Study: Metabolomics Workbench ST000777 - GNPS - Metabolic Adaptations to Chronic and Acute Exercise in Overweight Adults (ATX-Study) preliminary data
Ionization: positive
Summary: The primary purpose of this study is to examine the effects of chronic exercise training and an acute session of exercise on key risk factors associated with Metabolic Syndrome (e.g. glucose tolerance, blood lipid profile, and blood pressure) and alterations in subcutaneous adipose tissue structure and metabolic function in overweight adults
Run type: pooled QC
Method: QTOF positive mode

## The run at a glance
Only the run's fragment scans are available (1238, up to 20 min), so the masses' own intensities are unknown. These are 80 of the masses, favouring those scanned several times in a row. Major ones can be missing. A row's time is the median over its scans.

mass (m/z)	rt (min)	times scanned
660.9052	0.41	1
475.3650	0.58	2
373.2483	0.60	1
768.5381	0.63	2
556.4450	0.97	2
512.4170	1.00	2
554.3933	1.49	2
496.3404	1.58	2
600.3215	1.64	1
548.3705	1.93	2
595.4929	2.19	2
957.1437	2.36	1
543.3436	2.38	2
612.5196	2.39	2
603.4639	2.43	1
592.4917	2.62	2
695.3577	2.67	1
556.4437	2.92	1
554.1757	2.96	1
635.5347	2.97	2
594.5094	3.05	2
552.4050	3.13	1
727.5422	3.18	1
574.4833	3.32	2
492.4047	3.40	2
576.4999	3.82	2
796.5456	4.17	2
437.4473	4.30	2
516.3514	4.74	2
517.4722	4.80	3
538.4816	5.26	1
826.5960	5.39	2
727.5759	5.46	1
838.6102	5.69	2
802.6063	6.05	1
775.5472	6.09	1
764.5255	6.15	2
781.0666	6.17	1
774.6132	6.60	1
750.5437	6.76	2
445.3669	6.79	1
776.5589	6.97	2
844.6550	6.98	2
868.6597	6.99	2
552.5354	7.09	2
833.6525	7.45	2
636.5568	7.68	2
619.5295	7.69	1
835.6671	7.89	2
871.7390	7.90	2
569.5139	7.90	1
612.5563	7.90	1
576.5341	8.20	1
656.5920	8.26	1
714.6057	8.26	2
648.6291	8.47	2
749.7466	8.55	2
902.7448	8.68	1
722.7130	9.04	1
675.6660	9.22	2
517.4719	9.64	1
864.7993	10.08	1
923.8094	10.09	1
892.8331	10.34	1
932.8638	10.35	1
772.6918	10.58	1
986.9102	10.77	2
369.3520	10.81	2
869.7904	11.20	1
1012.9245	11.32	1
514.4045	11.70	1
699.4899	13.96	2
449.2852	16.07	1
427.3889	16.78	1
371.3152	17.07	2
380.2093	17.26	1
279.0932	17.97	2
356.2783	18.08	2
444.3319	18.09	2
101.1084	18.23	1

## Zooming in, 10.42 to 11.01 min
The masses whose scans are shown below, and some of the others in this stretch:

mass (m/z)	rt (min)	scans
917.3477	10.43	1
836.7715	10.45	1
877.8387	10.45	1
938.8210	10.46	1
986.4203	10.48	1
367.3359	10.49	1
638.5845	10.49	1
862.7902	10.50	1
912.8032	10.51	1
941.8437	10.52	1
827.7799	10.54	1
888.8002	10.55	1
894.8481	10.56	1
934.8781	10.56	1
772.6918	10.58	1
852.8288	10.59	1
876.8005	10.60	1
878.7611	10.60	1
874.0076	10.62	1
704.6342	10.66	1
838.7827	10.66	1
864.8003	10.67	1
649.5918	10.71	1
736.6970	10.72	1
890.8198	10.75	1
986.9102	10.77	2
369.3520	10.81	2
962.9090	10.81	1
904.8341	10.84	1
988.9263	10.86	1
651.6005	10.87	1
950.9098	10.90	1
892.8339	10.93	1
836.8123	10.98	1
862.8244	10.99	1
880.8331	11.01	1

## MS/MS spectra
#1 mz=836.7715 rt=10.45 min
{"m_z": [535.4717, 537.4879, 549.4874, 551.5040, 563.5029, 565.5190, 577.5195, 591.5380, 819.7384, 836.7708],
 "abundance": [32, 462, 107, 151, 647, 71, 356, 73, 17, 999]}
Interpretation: [M+NH4]+ of TG 49:1, C52H98O6 (rule-based lipid annotation). Sum composition; the individual chains are not resolved.

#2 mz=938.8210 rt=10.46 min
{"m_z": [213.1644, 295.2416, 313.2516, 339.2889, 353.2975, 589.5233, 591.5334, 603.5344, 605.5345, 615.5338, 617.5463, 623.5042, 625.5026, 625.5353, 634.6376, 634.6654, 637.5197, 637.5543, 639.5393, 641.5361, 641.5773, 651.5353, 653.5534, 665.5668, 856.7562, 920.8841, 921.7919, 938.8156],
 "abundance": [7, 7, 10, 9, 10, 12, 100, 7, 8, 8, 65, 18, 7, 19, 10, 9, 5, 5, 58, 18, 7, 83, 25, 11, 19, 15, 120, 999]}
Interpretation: Lipid: TG 57:6 (C60H104O6, [M+NH4]+).

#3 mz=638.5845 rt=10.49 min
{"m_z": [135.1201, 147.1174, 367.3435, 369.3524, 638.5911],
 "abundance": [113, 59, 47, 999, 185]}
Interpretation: Fragments: 369.3524 C27H45+, 147.1174 C11H15+. Tentatively the lipid CE 16:2 (C43H72O2, [M+NH4]+). Confidence 0.51.

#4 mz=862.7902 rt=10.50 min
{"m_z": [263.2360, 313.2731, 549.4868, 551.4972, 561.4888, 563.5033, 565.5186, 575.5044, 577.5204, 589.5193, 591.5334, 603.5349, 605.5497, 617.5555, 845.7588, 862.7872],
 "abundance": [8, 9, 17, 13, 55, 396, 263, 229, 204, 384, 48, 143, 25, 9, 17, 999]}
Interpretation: Assigned product ions: 589.5193 C38H69O4+, 575.5044 C37H67O4+, 565.5186 C36H69O4+, 563.5033 C36H67O4+. Lipid: TG 51:2 (C54H100O6, [M+NH4]+). Sum composition; the individual chains are not resolved.

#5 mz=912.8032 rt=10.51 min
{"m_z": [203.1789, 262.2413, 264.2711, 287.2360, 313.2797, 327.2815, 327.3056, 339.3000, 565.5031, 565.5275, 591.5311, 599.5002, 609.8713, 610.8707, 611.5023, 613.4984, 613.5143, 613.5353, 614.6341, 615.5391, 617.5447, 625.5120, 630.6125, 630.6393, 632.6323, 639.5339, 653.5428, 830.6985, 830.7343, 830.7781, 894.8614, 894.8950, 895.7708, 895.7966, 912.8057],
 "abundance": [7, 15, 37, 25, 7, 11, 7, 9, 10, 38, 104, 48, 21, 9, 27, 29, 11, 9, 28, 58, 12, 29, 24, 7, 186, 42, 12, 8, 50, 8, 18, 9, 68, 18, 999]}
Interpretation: Composition C58H106NO6+; not identified further. Confidence 0.90. Likely class: Glycerolipids.

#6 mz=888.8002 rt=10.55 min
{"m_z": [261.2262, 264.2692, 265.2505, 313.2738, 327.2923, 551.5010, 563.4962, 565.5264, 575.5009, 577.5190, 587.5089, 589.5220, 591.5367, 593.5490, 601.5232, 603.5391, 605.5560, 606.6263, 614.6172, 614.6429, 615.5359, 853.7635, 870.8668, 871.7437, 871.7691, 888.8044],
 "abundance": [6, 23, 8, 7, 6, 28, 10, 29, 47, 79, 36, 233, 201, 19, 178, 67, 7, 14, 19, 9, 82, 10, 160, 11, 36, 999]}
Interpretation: [M+NH4]+ of TG 53:3, C56H102O6 (rule-based lipid annotation).

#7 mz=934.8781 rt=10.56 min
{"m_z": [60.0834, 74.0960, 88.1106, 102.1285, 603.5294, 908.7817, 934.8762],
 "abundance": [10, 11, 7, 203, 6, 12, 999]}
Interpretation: Fragments with one fitting formula: 102.1285 C6H16N+, 74.0960 C4H12N+. Formula: undetermined. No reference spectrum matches.

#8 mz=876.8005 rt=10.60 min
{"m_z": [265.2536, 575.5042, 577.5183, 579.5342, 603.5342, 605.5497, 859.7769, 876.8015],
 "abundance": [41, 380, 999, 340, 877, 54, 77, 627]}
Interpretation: Lipid: TG 52:2 (C55H102O6, [M+NH4]+). Sum composition; the individual chains are not resolved.

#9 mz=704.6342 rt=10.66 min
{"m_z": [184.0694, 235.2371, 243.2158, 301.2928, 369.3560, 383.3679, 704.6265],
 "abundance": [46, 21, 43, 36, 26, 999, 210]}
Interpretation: Formula: undetermined. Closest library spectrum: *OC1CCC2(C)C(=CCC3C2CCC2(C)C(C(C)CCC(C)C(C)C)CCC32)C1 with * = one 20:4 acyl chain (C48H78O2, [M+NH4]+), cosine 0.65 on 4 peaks; too weak to name it.

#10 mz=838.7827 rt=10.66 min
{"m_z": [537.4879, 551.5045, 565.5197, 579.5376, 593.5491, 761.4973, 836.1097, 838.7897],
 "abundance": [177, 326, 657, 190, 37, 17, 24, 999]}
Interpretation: triacylglycerol; TG 49:0; C52H100O6; [M+NH4]+.

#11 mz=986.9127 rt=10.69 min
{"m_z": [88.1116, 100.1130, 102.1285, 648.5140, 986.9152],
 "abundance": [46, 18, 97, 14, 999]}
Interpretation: Ion formula probably C63H120NO6+. Confidence 0.80. Likely class: Glycerolipids.

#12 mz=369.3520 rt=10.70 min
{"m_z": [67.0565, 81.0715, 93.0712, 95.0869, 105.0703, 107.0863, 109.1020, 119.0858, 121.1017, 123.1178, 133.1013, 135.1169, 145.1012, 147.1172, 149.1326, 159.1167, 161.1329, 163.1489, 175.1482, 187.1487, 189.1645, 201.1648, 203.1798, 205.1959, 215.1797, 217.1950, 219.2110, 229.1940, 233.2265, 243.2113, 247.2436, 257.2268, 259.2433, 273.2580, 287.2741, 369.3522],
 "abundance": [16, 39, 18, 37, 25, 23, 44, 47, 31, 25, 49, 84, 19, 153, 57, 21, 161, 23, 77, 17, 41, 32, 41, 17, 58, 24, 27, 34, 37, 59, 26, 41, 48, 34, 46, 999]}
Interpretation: Peaks explained: 175.1482 C13H19+, 161.1329 C12H17+, 147.1172 C11H15+, 135.1169 C10H15+. Composition C27H45+; not identified further. Confidence 1.00. Likely class: Steroids and steroid derivatives.

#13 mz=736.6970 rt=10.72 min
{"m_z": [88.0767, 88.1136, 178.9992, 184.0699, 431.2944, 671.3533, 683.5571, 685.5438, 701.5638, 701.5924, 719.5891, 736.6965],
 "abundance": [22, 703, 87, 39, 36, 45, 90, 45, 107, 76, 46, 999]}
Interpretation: Fragments with one fitting formula: 88.1136 C5H14N+. Tentative formulas, best first: C50H90NO2+, score 0.20. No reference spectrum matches.

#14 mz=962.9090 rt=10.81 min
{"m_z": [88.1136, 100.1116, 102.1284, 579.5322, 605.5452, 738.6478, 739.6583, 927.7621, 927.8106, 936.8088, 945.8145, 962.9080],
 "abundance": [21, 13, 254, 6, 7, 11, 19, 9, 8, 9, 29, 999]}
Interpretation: Fragments with one fitting formula: 102.1284 C6H16N+, 100.1116 C6H14N+. Formula: undetermined. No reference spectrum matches.

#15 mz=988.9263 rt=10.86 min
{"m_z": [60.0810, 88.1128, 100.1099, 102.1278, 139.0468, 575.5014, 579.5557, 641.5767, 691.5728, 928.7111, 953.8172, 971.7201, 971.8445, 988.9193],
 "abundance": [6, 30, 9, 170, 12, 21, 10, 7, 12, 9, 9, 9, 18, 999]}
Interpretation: Fragments with one fitting formula: 102.1278 C6H16N+, 88.1128 C5H14N+. Formula: undetermined. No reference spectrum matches.

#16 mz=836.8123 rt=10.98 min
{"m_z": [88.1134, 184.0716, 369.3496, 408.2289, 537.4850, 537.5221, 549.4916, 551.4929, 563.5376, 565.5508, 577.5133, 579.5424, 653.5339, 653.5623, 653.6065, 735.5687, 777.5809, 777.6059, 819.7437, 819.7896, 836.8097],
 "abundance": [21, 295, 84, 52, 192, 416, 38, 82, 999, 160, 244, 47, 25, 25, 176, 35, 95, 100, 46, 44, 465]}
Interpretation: Ion formula probably C53H106NO5+. A better scan would help confirm this.

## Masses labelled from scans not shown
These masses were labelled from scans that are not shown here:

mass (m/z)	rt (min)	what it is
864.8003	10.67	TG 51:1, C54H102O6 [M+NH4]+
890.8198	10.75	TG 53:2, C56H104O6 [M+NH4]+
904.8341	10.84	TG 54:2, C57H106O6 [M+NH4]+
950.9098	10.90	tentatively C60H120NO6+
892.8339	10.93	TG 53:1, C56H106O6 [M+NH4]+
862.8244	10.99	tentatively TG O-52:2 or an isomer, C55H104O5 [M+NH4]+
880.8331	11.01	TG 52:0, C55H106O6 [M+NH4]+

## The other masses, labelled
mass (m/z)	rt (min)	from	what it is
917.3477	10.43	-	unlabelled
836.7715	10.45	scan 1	TG 49:1, C52H98O6 [M+NH4]+
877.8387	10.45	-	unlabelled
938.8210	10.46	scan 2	TG 57:6, C60H104O6 [M+NH4]+
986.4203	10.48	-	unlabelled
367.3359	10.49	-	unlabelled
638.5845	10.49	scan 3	tentatively CE 16:2, C43H72O2 [M+NH4]+
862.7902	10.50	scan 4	TG 51:2, C54H100O6 [M+NH4]+
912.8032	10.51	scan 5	C58H106NO6+
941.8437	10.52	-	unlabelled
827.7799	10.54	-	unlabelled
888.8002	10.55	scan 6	TG 53:3, C56H102O6 [M+NH4]+
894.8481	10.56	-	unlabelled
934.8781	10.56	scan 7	unlabelled
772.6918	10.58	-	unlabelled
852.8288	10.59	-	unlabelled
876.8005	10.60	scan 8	TG 52:2, C55H102O6 [M+NH4]+
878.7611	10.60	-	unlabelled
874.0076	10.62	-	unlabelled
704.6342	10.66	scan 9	unlabelled
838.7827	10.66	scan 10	TG 49:0, C52H100O6 [M+NH4]+
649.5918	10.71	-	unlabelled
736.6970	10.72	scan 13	unlabelled
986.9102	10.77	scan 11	tentatively C63H120NO6+
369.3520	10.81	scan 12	C27H45+
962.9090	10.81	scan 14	unlabelled
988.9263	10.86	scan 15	unlabelled
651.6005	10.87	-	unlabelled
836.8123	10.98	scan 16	tentatively C53H106NO5+